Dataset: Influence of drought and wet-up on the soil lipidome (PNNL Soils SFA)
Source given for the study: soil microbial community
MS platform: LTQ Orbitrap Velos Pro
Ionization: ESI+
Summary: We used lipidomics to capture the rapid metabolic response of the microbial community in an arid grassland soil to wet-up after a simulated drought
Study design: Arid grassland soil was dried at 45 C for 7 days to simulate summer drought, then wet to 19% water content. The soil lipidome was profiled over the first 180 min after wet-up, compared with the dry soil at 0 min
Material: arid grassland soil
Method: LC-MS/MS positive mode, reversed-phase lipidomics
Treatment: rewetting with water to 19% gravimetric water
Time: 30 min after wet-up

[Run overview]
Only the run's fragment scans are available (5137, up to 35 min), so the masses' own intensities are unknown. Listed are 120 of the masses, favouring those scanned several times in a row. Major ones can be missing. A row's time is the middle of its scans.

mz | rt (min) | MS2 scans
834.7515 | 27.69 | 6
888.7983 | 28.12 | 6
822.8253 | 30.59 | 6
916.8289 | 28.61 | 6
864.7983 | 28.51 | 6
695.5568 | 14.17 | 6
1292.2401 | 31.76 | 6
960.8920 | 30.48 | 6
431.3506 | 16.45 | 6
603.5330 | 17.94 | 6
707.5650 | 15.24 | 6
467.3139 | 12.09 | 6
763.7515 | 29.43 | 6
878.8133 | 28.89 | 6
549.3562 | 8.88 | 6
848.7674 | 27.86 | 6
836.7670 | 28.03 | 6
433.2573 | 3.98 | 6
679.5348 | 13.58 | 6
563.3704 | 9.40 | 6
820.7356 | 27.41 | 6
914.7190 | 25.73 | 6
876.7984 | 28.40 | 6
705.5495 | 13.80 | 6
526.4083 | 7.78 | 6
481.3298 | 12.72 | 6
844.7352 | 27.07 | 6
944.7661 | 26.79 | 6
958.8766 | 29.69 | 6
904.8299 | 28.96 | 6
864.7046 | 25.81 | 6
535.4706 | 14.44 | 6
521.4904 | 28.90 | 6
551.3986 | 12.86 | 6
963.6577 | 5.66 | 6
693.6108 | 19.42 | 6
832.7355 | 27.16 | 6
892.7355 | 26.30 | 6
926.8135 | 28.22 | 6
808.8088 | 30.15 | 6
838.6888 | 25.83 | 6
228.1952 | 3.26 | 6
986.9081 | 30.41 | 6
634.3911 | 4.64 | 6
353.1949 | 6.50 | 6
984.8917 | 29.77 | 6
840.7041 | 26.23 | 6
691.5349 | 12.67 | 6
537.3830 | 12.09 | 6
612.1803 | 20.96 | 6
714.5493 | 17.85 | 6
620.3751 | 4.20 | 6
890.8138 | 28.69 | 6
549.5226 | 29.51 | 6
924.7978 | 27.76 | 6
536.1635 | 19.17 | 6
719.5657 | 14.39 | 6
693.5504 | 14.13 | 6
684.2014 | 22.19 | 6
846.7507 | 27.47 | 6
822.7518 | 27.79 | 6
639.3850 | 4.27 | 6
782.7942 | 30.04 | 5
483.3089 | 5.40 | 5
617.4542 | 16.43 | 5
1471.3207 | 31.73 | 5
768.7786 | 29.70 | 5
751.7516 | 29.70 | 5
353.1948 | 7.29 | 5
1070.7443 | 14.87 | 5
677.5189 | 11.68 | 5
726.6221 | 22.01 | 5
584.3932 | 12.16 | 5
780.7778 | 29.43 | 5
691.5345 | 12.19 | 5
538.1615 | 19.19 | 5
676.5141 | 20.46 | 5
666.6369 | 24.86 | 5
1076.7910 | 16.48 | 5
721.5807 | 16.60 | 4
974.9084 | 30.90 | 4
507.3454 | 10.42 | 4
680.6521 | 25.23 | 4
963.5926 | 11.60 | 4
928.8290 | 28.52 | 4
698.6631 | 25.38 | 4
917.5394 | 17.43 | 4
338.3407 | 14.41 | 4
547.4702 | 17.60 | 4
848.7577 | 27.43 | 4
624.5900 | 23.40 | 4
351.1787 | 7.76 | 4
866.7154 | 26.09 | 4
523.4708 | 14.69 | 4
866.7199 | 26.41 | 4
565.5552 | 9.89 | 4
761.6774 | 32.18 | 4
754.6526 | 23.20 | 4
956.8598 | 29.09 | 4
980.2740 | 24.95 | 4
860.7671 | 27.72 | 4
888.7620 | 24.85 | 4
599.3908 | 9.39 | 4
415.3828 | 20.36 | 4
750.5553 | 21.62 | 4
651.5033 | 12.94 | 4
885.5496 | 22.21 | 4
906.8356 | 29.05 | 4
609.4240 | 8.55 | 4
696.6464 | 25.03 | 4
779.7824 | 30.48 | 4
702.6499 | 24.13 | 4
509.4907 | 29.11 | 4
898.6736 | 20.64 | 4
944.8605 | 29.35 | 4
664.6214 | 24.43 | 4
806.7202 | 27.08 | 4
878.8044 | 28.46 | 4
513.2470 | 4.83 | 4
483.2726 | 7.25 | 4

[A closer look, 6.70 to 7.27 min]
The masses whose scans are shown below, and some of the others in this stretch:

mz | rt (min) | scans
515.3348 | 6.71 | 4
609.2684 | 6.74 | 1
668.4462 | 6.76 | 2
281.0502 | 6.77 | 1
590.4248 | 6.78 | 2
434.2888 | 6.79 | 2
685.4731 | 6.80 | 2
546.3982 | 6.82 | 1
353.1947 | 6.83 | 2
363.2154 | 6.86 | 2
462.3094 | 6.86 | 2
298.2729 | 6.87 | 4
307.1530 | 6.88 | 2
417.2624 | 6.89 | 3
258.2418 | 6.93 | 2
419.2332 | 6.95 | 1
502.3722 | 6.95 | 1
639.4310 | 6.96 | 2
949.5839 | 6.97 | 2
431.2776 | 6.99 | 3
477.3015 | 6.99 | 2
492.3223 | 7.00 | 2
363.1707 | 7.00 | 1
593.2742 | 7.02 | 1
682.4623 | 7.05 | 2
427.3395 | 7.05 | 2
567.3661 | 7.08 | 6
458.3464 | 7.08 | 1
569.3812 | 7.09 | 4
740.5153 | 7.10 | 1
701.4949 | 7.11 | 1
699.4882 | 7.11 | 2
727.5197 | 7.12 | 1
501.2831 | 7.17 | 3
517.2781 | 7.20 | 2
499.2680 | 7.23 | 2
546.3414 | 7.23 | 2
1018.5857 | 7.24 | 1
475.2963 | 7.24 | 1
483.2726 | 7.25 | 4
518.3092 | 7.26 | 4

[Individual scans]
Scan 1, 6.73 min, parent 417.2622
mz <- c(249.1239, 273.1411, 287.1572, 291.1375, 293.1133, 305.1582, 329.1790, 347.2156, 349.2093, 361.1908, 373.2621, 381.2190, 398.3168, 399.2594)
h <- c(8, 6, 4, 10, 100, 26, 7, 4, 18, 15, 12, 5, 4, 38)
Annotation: Ion formula probably C25H37O5+. A better scan would help confirm this. Some main peaks are unassigned, so the spectrum may be mixed.

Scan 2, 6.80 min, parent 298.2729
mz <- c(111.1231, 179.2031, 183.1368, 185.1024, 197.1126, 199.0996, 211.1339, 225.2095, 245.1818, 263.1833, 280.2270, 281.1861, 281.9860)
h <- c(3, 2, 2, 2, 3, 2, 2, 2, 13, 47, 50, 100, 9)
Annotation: Ion formula probably C18H36NO2+. Some main peaks are unassigned, so the spectrum may be mixed.

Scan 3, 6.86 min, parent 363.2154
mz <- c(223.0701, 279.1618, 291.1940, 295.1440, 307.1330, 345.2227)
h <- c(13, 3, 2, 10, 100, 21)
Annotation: Composition C21H31O5+; not identified further. A better scan would help confirm this. Some main peaks are unassigned, so the spectrum may be mixed.

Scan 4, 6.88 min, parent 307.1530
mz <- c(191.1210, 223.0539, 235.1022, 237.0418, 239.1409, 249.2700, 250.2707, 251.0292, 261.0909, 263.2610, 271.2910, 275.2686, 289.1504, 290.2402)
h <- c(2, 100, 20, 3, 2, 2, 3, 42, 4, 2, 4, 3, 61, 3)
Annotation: Composition C17H23O5+; not identified further. A better scan would help confirm this. Some main peaks are unassigned, so the spectrum may be mixed.

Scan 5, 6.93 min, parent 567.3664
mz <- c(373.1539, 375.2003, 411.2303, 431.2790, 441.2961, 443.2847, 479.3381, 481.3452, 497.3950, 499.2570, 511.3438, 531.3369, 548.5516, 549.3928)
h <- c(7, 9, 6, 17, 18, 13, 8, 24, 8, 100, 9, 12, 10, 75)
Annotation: Composition C35H51O6+; not identified further. A better scan would help confirm this. Some main peaks are unassigned, so the spectrum may be mixed.

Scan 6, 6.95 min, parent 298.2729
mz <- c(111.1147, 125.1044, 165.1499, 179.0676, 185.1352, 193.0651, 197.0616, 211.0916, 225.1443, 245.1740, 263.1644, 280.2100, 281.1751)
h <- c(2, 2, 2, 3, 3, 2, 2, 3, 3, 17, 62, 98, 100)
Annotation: Ion formula probably C18H36NO2+. Some main peaks are unassigned, so the spectrum may be mixed.

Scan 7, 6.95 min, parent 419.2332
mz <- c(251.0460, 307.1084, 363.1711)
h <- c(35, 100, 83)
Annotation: [M+H]+ of C24H35O4P; a weak lead is CC(C)(C)c1ccc(OP(=O)(O)Oc2ccccc2C(C)(C)C)c(C(C)(C)C)c1 or something close to it. (p = 0.50).
Fragment ions:
- 363.1711: C20H28O4P+ (C4H8 lost)
- 307.1084: C16H20O4P+
- 251.0460: C12H12O4P+
Structure candidates for C24H35O4P [M+H]+, most likely first:
- CC(C)(C)c1ccc(OP(=O)(O)Oc2ccccc2C(C)(C)C)c(C(C)(C)C)c1 (22%)
- CC(C)(C)c1ccc(OP(=O)(O)Oc2ccc(C(C)(C)C)cc2C(C)(C)C)cc1 (in silico) (5%)
- none of these (73%)

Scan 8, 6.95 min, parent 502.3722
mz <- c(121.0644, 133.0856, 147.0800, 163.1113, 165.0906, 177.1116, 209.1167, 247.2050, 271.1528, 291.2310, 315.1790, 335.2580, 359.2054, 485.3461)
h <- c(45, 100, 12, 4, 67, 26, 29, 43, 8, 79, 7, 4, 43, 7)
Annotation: [M+NH4]+ of C27H48O7; a weak lead is CCCCCCCCCc1ccc(OCCOCCOCCOCCOCCOCCO)cc1 or something close to it. (p = 0.52).
Fragment ions:
- 485.3461: C27H49O7+ (NH3 lost)
- 359.2054: C18H31O7+
- 315.1790: C16H27O6+
- 271.1528: C14H23O5+
- 247.2050: C17H27O+
- 209.1167: C12H17O3+
- 165.0906: C10H13O2+
- 147.0800: C10H11O+
- 121.0644: C8H9O+
Structure candidates for C27H48O7 [M+NH4]+, most likely first:
- CCCCCCCCCc1ccc(OCCOCCOCCOCCOCCOCCO)cc1 (37%)
- CCCCCCC(C)(C)c1ccc(OCCOCCOCCOCCOCCOCCO)cc1 (29%)
- CCC(C)CCC(CC)c1ccc(OCCOCCOCCOCCOCCOCCO)cc1 (4%)
- none of these (30%)

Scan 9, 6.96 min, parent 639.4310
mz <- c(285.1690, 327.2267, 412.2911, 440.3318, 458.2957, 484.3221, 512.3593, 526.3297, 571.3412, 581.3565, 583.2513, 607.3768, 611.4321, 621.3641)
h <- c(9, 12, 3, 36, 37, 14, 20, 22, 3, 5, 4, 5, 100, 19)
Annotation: Likely formula C33H58N4O8 ([M+H]+, ion C33H59N4O8+). (p = 0.93). Likely class: Peptidomimetics. A better scan would help confirm this.
Fragment ions:
- 512.3593: C31H48N2O4+•
- 484.3221: C24H44N4O6+•
- 458.2957: C23H42N2O7+•
- 440.3318: C20H46N3O7+
- 327.2267: C17H31N2O4+

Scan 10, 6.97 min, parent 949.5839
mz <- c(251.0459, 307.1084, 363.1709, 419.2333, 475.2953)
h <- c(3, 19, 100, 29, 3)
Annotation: Ion formula probably C56H87O8P2+. (p = 0.76).
Fragment ions:
- 419.2333: C24H36O4P+
- 363.1709: C20H28O4P+
- 307.1084: C16H20O4P+

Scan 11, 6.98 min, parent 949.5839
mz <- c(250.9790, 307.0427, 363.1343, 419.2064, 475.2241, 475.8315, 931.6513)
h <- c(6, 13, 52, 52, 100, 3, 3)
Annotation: Ion formula probably C56H87O8P2+. A better scan would help confirm this. (p = 0.74).
Fragment ions:
- 363.1343: C19H24O5P+
Structure candidates for C28H43O4P [2M+H]+, most likely first:
- bis(2,4-ditert-butylphenyl) hydrogen phosphate, CC(C)(C)c1ccc(OP(=O)(O)Oc2ccc(C(C)(C)C)cc2C(C)(C)C)c(C(C)(C)C)c1 (29%)
- bis(2,6-ditert-butylphenyl) hydrogen phosphate, CC(C)(C)c1cccc(C(C)(C)C)c1OP(=O)(O)Oc1c(C(C)(C)C)cccc1C(C)(C)C (3%)
- none of these (68%)

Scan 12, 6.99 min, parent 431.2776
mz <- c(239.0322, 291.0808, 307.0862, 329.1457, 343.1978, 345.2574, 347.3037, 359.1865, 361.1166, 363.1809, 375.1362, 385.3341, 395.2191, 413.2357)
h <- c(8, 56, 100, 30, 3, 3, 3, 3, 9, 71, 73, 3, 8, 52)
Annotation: Composition C26H39O5+; not identified further. A better scan would help confirm this. Some main peaks are unassigned, so the spectrum may be mixed.

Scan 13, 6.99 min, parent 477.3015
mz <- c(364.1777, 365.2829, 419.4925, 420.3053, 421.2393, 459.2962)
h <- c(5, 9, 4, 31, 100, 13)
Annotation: Precursor loses C4H8 to 421.2393. Formula candidates: C28H45O4S+, score 0.50.

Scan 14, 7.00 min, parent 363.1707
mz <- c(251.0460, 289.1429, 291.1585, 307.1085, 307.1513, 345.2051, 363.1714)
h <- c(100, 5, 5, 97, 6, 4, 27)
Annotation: Ion formula probably C20H28O4P+. (p = 0.60).
Fragment ions:
- 363.1714: C20H28O4P+ (precursor)
- 307.1085: C16H20O4P+ (C4H8 lost)
- 251.0460: C12H12O4P+
Structure candidates for C20H27O4P [M+H]+, most likely first:
- bis(4-tert-butylphenyl) hydrogen phosphate, CC(C)(C)c1ccc(OP(=O)(O)Oc2ccc(C(C)(C)C)cc2)cc1 (17%)
- dibutyl (4-phenylphenyl) phosphate, CCCCOP(=O)(OCCCC)Oc1ccc(-c2ccccc2)cc1 (6%)
- bis(2-tert-butylphenyl) hydrogen phosphate, CC(C)(C)c1ccccc1OP(=O)(O)Oc1ccccc1C(C)(C)C (3%)
- none of these (74%)

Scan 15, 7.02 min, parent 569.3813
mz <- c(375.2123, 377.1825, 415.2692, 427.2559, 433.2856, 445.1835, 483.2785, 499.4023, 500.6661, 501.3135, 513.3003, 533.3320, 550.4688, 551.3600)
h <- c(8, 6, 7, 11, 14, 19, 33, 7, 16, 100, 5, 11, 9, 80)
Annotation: Ion formula probably C35H53O6+. A better scan would help confirm this. Some main peaks are unassigned, so the spectrum may be mixed.

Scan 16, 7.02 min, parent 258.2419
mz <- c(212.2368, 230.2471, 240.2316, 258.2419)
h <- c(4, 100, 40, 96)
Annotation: Likely formula C15H31NO2 ([M+H]+, ion C15H32NO2+). (p = 0.95).
Fragment ions:
- 258.2419: C15H32NO2+ (precursor)
- 240.2316: C15H30NO+ (H2O lost)
- 230.2471: C14H32NO+ (CO lost)

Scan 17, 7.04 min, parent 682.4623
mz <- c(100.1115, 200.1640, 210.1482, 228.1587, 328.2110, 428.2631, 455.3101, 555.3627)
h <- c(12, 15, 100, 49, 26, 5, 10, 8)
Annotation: Enniatin A, C36H63N3O9, [M+H]+, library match (level 2). SMILES CCC(C)C1C(=O)OC(C(C)C)C(=O)N(C)C(C(C)CC)C(=O)OC(C(C)C)C(=O)N(C)C(C(C)CC)C(=O)OC(C(C)C)C(=O)N1C Stereochemistry is not determined.
Fragment ions:
- 555.3627: C29H51N2O8+
- 455.3101: C24H43N2O6+
- 428.2631: C22H38NO7+
- 328.2110: C17H30NO5+
- 228.1587: C12H22NO3+
- 210.1482: C12H20NO2+
- 200.1640: C11H22NO2+
- 100.1115: C6H14N+

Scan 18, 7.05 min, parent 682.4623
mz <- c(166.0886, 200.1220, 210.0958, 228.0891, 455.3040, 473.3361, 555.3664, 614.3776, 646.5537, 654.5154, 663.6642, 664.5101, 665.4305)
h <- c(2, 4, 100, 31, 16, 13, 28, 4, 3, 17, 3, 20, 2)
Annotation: [M+H]+ of C36H63N3O9; a weak lead is Enniatin A, CCC(C)C1C(=O)OC(C(C)C)C(=O)N(C)C(C(C)CC)C(=O)OC(C(C)C)C(=O)N(C)C(C(C)CC)C(=O)OC(C(C)C)C(=O)N1C or something close to it. A better scan would help confirm this. (p = 0.70).
Fragment ions:
- 555.3664: C34H51O6+
- 473.3361: C28H45N2O4+
- 228.0891: C13H12N2O2+•
- 210.0958: C7H16NO6+

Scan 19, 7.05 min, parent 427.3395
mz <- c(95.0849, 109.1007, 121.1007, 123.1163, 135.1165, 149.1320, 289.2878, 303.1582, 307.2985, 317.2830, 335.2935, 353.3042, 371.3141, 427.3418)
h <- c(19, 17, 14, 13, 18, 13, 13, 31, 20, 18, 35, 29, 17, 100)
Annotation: Probably MG 22:1;O2, C25H48O6, as [M+H-H2O]+. (p = 0.80).
Fragment ions:
- 427.3418: C25H47O5+ (precursor)
- 371.3141: C22H43O4+ (C3H4O lost)
- 353.3042: C22H41O3+ (C3H6O2 lost)
- 335.2935: C22H39O2+ (C3H8O3 lost)
- 317.2830: C22H37O+
- 307.2985: C21H39O+
- 289.2878: C21H37+
- 149.1320: C11H17+
- 135.1165: C10H15+
- 123.1163: C9H15+
- 121.1007: C9H13+
- 109.1007: C8H13+
- 95.0849: C7H11+

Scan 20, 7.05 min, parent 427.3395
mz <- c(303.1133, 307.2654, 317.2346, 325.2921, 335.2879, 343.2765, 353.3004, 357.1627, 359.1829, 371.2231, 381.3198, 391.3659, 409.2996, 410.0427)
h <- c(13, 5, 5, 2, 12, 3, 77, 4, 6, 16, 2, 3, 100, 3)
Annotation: Ion formula probably C25H47O5+. A better scan would help confirm this. Some main peaks are unassigned, so the spectrum may be mixed.

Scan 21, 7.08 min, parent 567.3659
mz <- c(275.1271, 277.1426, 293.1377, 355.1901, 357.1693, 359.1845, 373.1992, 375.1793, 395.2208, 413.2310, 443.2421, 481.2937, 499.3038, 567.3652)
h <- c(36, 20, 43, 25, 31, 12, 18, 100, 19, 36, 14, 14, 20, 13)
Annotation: Composition C35H51O6+; not identified further. (p = 0.96).
Fragment ions:
- 567.3652: C35H51O6+ (precursor)
- 499.3038: C30H43O6+ (C5H8 lost)
- 481.2937: C30H41O5+ (C5H10O lost)
- 443.2421: C26H35O6+
- 413.2310: C25H33O5+
- 395.2208: C25H31O4+
- 375.1793: C21H27O6+
- 373.1992: C22H29O5+
- 359.1845: C21H27O5+
- 357.1693: C21H25O5+
- 355.1901: C22H27O4+
- 293.1377: C16H21O5+
- 277.1426: C16H21O4+
- 275.1271: C16H19O4+

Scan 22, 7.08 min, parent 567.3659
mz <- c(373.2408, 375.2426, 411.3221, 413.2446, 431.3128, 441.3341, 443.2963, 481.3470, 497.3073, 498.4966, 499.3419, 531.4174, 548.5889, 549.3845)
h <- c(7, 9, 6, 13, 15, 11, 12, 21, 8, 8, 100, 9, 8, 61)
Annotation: Likely formula C35H50O6 ([M+H]+, ion C35H51O6+). A better scan would help confirm this. (p = 0.79).
Fragment ions:
- 499.3419: C31H47O5+ (C4H4O lost)
- 441.3341: C29H45O3+
- 431.3128: C27H43O4+

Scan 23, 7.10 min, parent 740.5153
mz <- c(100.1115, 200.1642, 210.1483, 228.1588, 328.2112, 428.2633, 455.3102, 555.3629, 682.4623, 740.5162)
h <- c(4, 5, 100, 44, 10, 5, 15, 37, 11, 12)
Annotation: Ion formula probably C38H70N5O9+. Another ion of the same compound would help confirm this. (p = 0.78).
Fragment ions:
- 740.5162: C38H70N5O9+ (precursor)
- 682.4623: C36H64N3O9+ (C2H6N2 lost)
- 555.3629: C29H51N2O8+
- 455.3102: C24H43N2O6+
- 428.2633: C22H38NO7+
- 228.1588: C12H22NO3+
- 210.1483: C12H20NO2+
- 200.1642: C11H22NO2+

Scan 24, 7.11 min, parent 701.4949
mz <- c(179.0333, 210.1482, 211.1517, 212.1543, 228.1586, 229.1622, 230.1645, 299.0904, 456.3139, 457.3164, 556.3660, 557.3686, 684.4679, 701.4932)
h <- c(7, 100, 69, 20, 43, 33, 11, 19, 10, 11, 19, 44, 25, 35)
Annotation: Likely Enniatin A, CCC(C)C1C(=O)OC(C(C)C)C(=O)N(C)C(C(C)CC)C(=O)OC(C(C)C)C(=O)N(C)C(C(C)CC)C(=O)OC(C(C)C)C(=O)N1C or a close isomer (C36H63N3O9, [M+NH4]+). What was isolated is the M+2 isotope of that ion. (p = 0.77)

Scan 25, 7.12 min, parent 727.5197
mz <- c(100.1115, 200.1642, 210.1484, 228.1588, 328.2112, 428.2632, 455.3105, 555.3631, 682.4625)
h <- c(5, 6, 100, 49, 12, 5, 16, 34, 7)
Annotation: Ion formula probably C38H71N4O9+. (p = 0.59).
Fragment ions:
- 682.4625: C36H64N3O9+ (C2H7N lost)
- 555.3631: C29H51N2O8+
- 455.3105: C24H43N2O6+
- 428.2632: C22H38NO7+
- 328.2112: C17H30NO5+
- 228.1588: C12H22NO3+
- 210.1484: C12H20NO2+
- 200.1642: C11H22NO2+
- 100.1115: C6H14N+

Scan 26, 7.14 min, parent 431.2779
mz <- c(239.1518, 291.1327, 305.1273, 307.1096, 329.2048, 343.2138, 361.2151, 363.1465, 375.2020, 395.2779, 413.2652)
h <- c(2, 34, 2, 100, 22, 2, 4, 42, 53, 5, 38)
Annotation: Composition C26H39O5+; not identified further. A better scan would help confirm this. Some main peaks are unassigned, so the spectrum may be mixed.

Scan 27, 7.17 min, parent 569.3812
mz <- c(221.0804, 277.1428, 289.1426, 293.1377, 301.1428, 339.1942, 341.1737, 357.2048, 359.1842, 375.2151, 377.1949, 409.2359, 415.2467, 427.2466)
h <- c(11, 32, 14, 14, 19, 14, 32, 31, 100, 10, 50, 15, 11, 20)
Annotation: Likely formula C35H52O6 ([M+H]+, ion C35H53O6+). (p = 0.94).
Fragment ions:
- 427.2466: C26H35O5+
- 415.2467: C25H35O5+
- 409.2359: C26H33O4+
- 377.1949: C21H29O6+
- 375.2151: C22H31O5+
- 359.1842: C21H27O5+
- 357.2048: C22H29O4+
- 341.1737: C21H25O4+
- 339.1942: C22H27O3+
- 301.1428: C18H21O4+
- 293.1377: C16H21O5+
- 289.1426: C17H21O4+
- 277.1428: C16H21O4+
- 221.0804: C12H13O4+

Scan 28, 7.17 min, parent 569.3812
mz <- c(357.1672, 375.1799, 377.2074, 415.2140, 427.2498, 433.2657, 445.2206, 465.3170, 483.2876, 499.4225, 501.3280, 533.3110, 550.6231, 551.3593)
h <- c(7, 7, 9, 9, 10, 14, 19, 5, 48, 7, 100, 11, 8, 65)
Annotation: Ion formula probably C35H53O6+. Some main peaks are unassigned, so the spectrum may be mixed.

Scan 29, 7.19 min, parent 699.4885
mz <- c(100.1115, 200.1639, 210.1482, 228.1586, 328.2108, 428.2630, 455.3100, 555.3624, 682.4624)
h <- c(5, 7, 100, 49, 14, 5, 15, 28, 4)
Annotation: Elutes with scan 17, and the two masses fit one molecule, C36H63N3O9, as [M+H]+ there and [M+NH4]+ here. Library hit: Enniatin A; C36H63N3O9; [M+NH4]+; CCC(C)C1C(=O)OC(C(C)C)C(=O)N(C)C(C(C)CC)C(=O)OC(C(C)C)C(=O)N(C)C(C(C)CC)C(=O)OC(C(C)C)C(=O)N1C. No standard was run, so an isomer is possible.
Fragment ions:
- 682.4624: C36H64N3O9+ (NH3 lost)
- 555.3624: C29H51N2O8+
- 455.3100: C24H43N2O6+
- 428.2630: C22H38NO7+
- 328.2108: C17H30NO5+
- 228.1586: C12H22NO3+
- 210.1482: C12H20NO2+
- 200.1639: C11H22NO2+
- 100.1115: C6H14N+

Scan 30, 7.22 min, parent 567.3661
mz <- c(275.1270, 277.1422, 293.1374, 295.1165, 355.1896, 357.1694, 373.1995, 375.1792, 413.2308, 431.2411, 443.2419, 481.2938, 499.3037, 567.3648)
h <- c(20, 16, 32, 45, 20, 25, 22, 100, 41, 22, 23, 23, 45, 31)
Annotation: Likely formula C35H50O6 ([M+H]+, ion C35H51O6+). (p = 0.85).
Fragment ions:
- 567.3648: C35H51O6+ (precursor)
- 499.3037: C30H43O6+ (C5H8 lost)
- 481.2938: C30H41O5+ (C5H10O lost)
- 443.2419: C26H35O6+
- 431.2411: C25H35O6+
- 413.2308: C25H33O5+
- 375.1792: C21H27O6+
- 373.1995: C22H29O5+
- 357.1694: C21H25O5+
- 355.1896: C22H27O4+
- 295.1165: C15H19O6+
- 293.1374: C16H21O5+
- 277.1422: C16H21O4+
- 275.1270: C16H19O4+

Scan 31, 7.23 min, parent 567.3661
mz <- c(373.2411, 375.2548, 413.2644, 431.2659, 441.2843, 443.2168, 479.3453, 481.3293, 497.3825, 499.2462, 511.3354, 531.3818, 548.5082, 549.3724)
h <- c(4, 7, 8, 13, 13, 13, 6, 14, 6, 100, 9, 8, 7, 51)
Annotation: Composition C35H51O6+; not identified further. A better scan would help confirm this. Some main peaks are unassigned, so the spectrum may be mixed.

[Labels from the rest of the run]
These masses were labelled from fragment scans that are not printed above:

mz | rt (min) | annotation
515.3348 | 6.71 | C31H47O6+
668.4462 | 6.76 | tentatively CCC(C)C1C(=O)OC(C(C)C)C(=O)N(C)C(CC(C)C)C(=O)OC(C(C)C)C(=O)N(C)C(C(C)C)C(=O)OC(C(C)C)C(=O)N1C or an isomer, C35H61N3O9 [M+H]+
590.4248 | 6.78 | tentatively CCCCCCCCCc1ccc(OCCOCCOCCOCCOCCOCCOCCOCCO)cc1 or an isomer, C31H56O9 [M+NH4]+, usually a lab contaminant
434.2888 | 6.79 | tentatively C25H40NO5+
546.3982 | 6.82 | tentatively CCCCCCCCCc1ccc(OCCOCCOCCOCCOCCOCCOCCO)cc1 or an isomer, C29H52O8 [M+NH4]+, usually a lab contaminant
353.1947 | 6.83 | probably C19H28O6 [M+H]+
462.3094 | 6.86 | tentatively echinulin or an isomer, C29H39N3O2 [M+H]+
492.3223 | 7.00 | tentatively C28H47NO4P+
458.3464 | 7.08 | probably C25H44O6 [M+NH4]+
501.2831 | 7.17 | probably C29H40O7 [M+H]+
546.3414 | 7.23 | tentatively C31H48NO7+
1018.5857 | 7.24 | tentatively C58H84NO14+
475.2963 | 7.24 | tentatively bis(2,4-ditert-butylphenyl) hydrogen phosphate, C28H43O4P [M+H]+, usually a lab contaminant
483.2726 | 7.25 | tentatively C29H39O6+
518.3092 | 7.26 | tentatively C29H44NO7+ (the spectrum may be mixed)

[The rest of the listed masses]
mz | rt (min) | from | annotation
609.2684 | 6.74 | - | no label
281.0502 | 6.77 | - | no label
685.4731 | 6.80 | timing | probably [M+NH4]+ of the molecule that gives 668.4462 (C35H61N3O9)
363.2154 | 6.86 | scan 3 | probably C21H31O5+ (the spectrum may be mixed)
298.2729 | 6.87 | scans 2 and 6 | tentatively C18H36NO2+ (the spectrum may be mixed)
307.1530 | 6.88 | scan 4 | probably C17H23O5+ (the spectrum may be mixed)
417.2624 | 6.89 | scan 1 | tentatively C25H37O5+ (the spectrum may be mixed)
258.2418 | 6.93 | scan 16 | probably C15H31NO2 [M+H]+
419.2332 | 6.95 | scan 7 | tentatively CC(C)(C)c1ccc(OP(=O)(O)Oc2ccccc2C(C)(C)C)c(C(C)(C)C)c1 or an isomer, C24H35O4P [M+H]+, usually a lab contaminant
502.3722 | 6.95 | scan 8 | tentatively CCCCCCCCCc1ccc(OCCOCCOCCOCCOCCOCCO)cc1 or an isomer, C27H48O7 [M+NH4]+, usually a lab contaminant
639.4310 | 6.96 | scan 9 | probably C33H58N4O8 [M+H]+
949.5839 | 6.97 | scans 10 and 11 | tentatively C56H87O8P2+
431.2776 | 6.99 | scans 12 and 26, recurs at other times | probably C26H39O5+ (the spectrum may be mixed) (perhaps background, or a peak's tail)
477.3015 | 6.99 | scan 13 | no label
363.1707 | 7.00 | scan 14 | tentatively C20H28O4P+
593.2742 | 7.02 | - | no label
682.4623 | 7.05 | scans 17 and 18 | putatively Enniatin A or an isomer, C36H63N3O9 [M+H]+
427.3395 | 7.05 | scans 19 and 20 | likely MG 22:1;O2, C25H48O6 [M+H-H2O]+
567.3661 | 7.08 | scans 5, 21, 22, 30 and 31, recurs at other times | probably C35H50O6 [M+H]+ (perhaps background, or a peak's tail)
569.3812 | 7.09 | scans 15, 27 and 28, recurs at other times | probably C35H52O6 [M+H]+ (perhaps background, or a peak's tail)
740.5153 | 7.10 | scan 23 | tentatively C38H70N5O9+
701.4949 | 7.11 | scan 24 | perhaps an isotope peak of C36H67N4O9+
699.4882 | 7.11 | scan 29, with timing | probably [M+NH4]+ of the molecule that gives 682.4623 (putatively Enniatin A or an isomer)
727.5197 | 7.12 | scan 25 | tentatively C38H71N4O9+
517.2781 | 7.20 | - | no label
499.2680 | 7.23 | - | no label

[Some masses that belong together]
- At 6.76 min, 2 masses probably come from one molecule, tentatively CCC(C)C1C(=O)OC(C(C)C)C(=O)N(C)C(CC(C)C)C(=O)OC(C(C)C)C(=O)N(C)C(C(C)C)C(=O)OC(C(C)C)C(=O)N1C or an isomer (C35H61N3O9): 668.4462 [M+H]+ and 685.4731 [M+NH4]+.
- At 7.05 min, 2 masses probably come from one molecule, putatively Enniatin A or an isomer (C36H63N3O9): 682.4623 [M+H]+ and 699.4882 [M+NH4]+.